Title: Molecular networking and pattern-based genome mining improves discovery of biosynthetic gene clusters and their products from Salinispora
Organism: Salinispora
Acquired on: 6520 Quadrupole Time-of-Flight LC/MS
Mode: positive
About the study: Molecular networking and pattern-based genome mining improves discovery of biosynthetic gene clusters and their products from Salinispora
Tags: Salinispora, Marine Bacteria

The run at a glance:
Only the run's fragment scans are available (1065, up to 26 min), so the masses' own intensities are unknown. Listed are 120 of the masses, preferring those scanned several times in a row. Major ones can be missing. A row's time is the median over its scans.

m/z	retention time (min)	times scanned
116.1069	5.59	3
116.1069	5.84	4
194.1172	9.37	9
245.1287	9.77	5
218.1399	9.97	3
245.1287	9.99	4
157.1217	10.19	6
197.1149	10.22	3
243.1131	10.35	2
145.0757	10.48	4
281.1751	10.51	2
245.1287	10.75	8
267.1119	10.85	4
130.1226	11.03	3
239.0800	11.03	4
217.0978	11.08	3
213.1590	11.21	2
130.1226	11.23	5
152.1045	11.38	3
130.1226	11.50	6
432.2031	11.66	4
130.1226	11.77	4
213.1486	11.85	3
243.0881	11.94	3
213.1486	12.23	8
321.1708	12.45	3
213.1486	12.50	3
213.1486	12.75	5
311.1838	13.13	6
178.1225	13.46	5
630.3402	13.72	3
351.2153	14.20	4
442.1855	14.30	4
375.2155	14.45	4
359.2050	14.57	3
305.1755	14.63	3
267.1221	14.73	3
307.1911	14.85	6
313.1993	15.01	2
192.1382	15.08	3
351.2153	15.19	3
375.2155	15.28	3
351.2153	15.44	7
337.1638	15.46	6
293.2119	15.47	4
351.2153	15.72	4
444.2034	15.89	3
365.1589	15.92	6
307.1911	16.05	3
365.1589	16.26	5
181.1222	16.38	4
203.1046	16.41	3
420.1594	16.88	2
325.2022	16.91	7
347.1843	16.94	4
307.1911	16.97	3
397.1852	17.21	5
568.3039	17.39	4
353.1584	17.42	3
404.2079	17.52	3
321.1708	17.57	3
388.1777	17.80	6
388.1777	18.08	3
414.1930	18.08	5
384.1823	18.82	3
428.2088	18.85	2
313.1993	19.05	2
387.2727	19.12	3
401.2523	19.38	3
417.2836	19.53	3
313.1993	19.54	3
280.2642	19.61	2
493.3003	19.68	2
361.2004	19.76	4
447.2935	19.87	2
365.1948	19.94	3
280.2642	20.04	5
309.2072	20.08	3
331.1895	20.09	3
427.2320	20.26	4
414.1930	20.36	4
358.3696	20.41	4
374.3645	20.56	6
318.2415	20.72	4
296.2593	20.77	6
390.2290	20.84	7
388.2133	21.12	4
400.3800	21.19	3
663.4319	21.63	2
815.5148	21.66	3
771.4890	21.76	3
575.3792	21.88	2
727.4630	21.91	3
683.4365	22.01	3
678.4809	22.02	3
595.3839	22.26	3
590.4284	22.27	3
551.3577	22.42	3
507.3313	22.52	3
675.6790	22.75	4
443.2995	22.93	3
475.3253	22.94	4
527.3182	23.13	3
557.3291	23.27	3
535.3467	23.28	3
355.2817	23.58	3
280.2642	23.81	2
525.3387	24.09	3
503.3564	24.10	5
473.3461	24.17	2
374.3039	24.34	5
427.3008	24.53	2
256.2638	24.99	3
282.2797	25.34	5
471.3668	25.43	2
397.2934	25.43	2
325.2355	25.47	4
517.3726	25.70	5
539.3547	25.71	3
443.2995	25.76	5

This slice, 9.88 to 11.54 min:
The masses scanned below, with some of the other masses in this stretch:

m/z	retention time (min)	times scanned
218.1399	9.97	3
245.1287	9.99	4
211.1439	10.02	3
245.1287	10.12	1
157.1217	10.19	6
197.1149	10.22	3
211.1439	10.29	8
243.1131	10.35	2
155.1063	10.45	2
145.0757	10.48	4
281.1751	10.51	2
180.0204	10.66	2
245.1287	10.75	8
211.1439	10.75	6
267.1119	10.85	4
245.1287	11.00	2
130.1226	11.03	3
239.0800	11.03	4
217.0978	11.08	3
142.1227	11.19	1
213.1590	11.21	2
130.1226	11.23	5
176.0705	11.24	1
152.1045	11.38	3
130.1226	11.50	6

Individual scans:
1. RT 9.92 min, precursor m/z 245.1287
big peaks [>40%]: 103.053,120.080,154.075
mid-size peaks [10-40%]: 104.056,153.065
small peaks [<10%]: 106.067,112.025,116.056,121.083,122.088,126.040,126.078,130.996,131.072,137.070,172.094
Tentatively cyclo(L-Phe-D-Pro), O=C1NC(Cc2ccccc2)C(=O)N2CCCC12 or a related isomer (C14H16N2O2, [M+H]+). Confidence 0.54.
Annotated peaks: 103.053 C8H7+ (loss of C6H10N2O2); 120.080 C8H10N+ (loss of C6H7NO2); 137.070 C7H9N2O+ (loss of C7H8O); 153.065 C7H9N2O2+ (loss of C7H8)

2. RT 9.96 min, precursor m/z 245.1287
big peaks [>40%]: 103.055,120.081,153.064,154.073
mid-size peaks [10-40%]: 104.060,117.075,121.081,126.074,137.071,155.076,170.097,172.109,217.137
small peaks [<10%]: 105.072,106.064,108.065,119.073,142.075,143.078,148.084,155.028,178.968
Likely cyclo(L-Phe-D-Pro), O=C1NC(Cc2ccccc2)C(=O)N2CCCC12 or a close isomer (C14H16N2O2, [M+H]+). Confidence 0.74.
Annotated peaks: 103.055 C8H7+ (loss of C6H10N2O2); 106.064 C7H8N+ (loss of C7H9NO2); 120.081 C8H10N+ (loss of C6H7NO2); 137.071 C7H9N2O+ (loss of C7H8O); 170.097 C12H12N+ (loss of C2H5NO2)
Ranked candidates for C14H16N2O2 [M+H]+: cyclo(L-Phe-D-Pro), O=C1NC(Cc2ccccc2)C(=O)N2CCCC12 0.39; not listed 0.61

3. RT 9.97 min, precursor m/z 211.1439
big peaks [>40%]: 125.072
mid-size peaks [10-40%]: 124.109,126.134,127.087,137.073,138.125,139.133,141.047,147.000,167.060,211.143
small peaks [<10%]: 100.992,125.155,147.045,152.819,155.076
Ion formula C11H19N2O2+; adduct and structure open. This scan alone may not settle the call. Some main peaks are unassigned, so the spectrum may be mixed.

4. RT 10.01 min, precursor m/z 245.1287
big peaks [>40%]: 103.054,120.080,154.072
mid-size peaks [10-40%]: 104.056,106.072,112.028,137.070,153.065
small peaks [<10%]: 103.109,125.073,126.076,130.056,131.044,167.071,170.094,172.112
Tentatively cyclo(L-Phe-D-Pro), O=C1NC(Cc2ccccc2)C(=O)N2CCCC12 or a related isomer (C14H16N2O2, [M+H]+). Confidence 0.54.
Annotated peaks: 103.054 C8H7+ (loss of C6H10N2O2); 120.080 C8H10N+ (loss of C6H7NO2); 137.070 C7H9N2O+ (loss of C7H8O); 153.065 C7H9N2O2+ (loss of C7H8); 172.112 C12H14N+ (loss of C2H3NO2)

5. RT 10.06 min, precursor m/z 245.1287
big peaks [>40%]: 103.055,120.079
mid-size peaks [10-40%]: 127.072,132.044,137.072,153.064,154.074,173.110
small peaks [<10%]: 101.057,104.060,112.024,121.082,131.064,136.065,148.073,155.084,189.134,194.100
Tentatively cyclo(L-Phe-D-Pro), O=C1NC(Cc2ccccc2)C(=O)N2CCCC12 or a related isomer (C14H16N2O2, [M+H]+). Confidence 0.53.
Annotated peaks: 103.055 C8H7+ (loss of C6H10N2O2); 120.079 C8H10N+ (loss of C6H7NO2); 132.044 C8H6NO+ (loss of C6H11NO); 137.072 C7H9N2O+ (loss of C7H8O)

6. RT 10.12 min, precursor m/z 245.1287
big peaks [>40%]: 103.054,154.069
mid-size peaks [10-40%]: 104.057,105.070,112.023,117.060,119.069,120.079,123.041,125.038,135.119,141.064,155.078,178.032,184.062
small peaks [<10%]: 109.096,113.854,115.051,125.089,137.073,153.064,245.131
Best ion formula, uncertain: C14H17N2O2+. Some main peaks are unassigned, so the spectrum may be mixed.

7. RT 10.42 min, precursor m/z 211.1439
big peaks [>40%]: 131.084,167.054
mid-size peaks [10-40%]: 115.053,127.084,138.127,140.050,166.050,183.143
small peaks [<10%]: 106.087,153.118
Best ion formula, uncertain: C11H19N2O2+. The call may need more than this one scan. Some main peaks are unassigned, so the spectrum may be mixed.

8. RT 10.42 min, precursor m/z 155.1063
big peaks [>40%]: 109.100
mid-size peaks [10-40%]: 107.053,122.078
Best ion formula, uncertain: C9H15O2+. This scan alone may not settle the call. Confidence 0.77.
Annotated peaks: 109.100 C8H13+ (loss of CH2O2)

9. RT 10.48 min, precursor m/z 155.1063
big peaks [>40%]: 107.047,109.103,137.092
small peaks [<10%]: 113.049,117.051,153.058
Best ion formula, uncertain: C9H15O2+. Some main peaks are unassigned, so the spectrum may be mixed.

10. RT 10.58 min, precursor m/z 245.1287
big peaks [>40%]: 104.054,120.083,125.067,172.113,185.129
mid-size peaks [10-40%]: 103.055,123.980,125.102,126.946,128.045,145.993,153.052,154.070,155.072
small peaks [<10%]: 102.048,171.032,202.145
Best ion formula, uncertain: C14H17N2O2+. This scan alone may not settle the call. Some main peaks are unassigned, so the spectrum may be mixed.

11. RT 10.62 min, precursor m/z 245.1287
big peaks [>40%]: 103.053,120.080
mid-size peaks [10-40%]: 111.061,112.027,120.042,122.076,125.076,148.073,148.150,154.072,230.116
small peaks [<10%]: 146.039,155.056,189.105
Best ion formula, uncertain: C14H17N2O2+. Confidence 0.71.
Annotated peaks: 103.053 C8H7+ (loss of C6H10N2O2); 120.080 C8H10N+ (loss of C6H7NO2)
Ranked candidates for C14H16N2O2 [M+H]+: cyclo(L-Phe-D-Pro), O=C1NC(Cc2ccccc2)C(=O)N2CCCC12 0.17; not listed 0.83

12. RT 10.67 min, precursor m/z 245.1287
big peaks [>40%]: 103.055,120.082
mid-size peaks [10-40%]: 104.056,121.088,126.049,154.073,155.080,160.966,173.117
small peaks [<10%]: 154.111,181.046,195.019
Ion C14H17N2O2+, likely [M+H]+ of C14H16N2O2; structure open. Confidence 0.76.
Annotated peaks: 103.055 C8H7+ (loss of C6H10N2O2); 120.082 C8H10N+ (loss of C6H7NO2); 155.080 C7H11N2O2+ (loss of C7H6)
Ranked candidates for C14H16N2O2 [M+H]+: cyclo(L-Phe-D-Pro), O=C1NC(Cc2ccccc2)C(=O)N2CCCC12 0.30; not listed 0.70

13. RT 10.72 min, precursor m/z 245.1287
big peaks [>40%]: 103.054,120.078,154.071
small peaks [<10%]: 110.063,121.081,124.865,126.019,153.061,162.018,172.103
Best ion formula, uncertain: C14H17N2O2+. This scan alone may not settle the call.

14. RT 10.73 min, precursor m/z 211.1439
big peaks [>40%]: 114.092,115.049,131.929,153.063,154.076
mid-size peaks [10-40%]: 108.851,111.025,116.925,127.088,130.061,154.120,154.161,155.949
Best ion formula, uncertain: C11H19N2O2+. Some main peaks are unassigned, so the spectrum may be mixed.

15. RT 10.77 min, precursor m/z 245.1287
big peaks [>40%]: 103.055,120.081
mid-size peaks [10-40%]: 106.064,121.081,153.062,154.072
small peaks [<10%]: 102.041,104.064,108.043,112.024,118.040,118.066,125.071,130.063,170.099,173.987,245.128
Tentatively cyclo(L-Phe-D-Pro), O=C1NC(Cc2ccccc2)C(=O)N2CCCC12 or a related isomer (C14H16N2O2, [M+H]+). Confidence 0.54.
Annotated peaks: 103.055 C8H7+ (loss of C6H10N2O2); 106.064 C7H8N+ (loss of C7H9NO2); 108.043 C6H6NO+ (loss of C8H11NO); 118.066 C8H8N+ (loss of C6H9NO2); 120.081 C8H10N+ (loss of C6H7NO2); 125.071 C6H9N2O+ (loss of C8H8O); 245.128 C14H17N2O2+ (precursor)
Ranked candidates for C14H16N2O2 [M+H]+: cyclo(L-Phe-D-Pro), O=C1NC(Cc2ccccc2)C(=O)N2CCCC12 0.42; not listed 0.58

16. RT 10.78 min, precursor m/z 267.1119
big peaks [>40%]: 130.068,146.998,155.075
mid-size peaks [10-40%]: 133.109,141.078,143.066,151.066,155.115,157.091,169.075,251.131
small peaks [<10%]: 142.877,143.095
Ion formula C14H16N2NaO2+; adduct and structure open. This ion alone may not settle the call. Some main peaks are unassigned, so the spectrum may be mixed.

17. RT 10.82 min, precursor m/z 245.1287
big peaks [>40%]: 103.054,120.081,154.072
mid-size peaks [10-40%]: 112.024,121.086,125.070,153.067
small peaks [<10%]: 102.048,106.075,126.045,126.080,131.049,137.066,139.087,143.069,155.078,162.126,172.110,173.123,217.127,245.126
Tentatively cyclo(L-Phe-D-Pro), O=C1NC(Cc2ccccc2)C(=O)N2CCCC12 or a related isomer (C14H16N2O2, [M+H]+). Confidence 0.59.
Annotated peaks: 103.054 C8H7+ (loss of C6H10N2O2); 120.081 C8H10N+ (loss of C6H7NO2); 125.070 C6H9N2O+ (loss of C8H8O); 131.049 C9H7O+ (loss of C5H10N2O); 139.087 C7H11N2O+ (loss of C7H6O); 153.067 C7H9N2O2+ (loss of C7H8); 162.126 C11H16N+ (loss of C3HNO2); 245.126 C14H17N2O2+ (precursor)

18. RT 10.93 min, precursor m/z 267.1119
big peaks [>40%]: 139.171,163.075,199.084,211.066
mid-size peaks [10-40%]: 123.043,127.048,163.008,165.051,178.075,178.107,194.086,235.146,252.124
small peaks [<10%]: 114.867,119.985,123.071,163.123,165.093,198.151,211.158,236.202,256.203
Likely cyclo(L-Phe-D-Pro), O=C1NC(Cc2ccccc2)C(=O)N2CCCC12 or a close isomer (C14H16N2O2, [M+Na]+). This ion alone may not settle the call. Confidence 0.82.
Annotated peaks: 127.048 C3H8N2NaO2+ (loss of C11H8); 163.075 C10H11O2+ (loss of C4H5N2Na); 163.123 C10H15N2+ (loss of C4HNaO2); 199.084 C10H12N2NaO+ (loss of C4H4O)

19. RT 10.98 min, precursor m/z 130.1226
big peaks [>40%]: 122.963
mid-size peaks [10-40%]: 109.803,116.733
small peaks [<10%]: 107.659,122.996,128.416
Best ion formula, uncertain: C7H16NO+. This scan alone may not settle the call. Some main peaks are unassigned, so the spectrum may be mixed.

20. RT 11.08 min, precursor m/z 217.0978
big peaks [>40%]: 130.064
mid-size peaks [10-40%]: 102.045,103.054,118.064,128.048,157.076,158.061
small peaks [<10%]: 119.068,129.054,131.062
Ion C12H13N2O2+, likely [M+H]+ of C12H12N2O2; structure open. Confidence 0.80.
Annotated peaks: 103.054 C8H7+ (loss of C4H6N2O2); 118.064 C8H8N+ (loss of C4H5NO2); 128.048 C9H6N+ (loss of C3H7NO2); 130.064 C9H8N+ (loss of C3H5NO2); 131.062 C8H7N2+ (loss of C4H6O2); 157.076 C10H9N2+ (loss of C2H4O2); 158.061 C10H8NO+ (loss of C2H5NO)

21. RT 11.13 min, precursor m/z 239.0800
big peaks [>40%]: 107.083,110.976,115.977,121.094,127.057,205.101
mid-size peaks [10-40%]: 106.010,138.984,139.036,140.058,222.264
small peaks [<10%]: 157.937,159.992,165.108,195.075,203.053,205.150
Elutes with scan 20, and the two masses fit one molecule, C12H12N2O2, as [M+H]+ there and [M+Na]+ here. The ion is then C12H12N2NaO2+.

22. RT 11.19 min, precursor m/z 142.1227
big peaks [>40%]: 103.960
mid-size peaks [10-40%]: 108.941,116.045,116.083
Best ion formula, uncertain: C8H16NO+. Some main peaks are unassigned, so the spectrum may be mixed.

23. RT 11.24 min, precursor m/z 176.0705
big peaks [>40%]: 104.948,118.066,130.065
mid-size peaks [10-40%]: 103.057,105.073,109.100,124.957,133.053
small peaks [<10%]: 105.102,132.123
Ion C10H10NO2+, likely [M+H]+ of C10H9NO2; structure open. Confidence 0.85.
Annotated peaks: 118.066 C8H8N+ (loss of C2H2O2); 130.065 C9H8N+ (loss of CH2O2)

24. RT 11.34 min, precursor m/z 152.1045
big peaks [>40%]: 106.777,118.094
Best ion formula, uncertain: C7H15NNaO+. This ion alone may not settle the call.

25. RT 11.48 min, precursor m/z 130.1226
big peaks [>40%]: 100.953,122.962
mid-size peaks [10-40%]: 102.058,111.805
Best ion formula, uncertain: C7H16NO+. Some main peaks are unassigned, so the spectrum may be mixed.

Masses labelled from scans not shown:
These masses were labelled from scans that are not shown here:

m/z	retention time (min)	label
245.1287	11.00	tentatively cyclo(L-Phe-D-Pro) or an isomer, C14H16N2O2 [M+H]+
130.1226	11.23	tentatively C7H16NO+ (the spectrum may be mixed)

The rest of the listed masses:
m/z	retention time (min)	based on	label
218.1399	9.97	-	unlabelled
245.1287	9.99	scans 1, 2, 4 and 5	likely cyclo(L-Phe-D-Pro) or an isomer, C14H16N2O2 [M+H]+
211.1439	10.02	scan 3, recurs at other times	probably C11H19N2O2+ (the spectrum may be mixed) (perhaps background, or a peak's tail)
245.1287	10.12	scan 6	tentatively C14H17N2O2+ (the spectrum may be mixed)
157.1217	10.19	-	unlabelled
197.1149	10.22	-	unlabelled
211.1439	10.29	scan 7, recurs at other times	tentatively C11H19N2O2+ (the spectrum may be mixed) (perhaps background, or a peak's tail)
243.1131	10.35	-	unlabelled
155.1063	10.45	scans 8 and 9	tentatively C9H15O2+
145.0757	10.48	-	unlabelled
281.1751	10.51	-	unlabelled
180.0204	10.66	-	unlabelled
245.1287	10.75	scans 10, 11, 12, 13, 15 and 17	tentatively cyclo(L-Phe-D-Pro) or an isomer, C14H16N2O2 [M+H]+
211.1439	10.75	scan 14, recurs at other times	tentatively C11H19N2O2+ (the spectrum may be mixed) (perhaps background, or a peak's tail)
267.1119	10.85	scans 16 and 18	likely cyclo(L-Phe-D-Pro) or an isomer, C14H16N2O2 [M+Na]+
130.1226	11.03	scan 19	tentatively C7H16NO+ (the spectrum may be mixed)
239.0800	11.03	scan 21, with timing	probably [M+Na]+ of the molecule that gives 217.0978 (C12H12N2O2)
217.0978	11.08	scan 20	probably C12H12N2O2 [M+H]+
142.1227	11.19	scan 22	tentatively C8H16NO+ (the spectrum may be mixed)
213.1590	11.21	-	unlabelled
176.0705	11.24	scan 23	probably C10H9NO2 [M+H]+
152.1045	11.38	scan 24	tentatively C7H15NNaO+
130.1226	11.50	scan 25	tentatively C7H16NO+ (the spectrum may be mixed)

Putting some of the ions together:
- At 11.08 min, 2 masses probably come from one molecule, C12H12N2O2: 217.0978 [M+H]+ and 239.0800 [M+Na]+.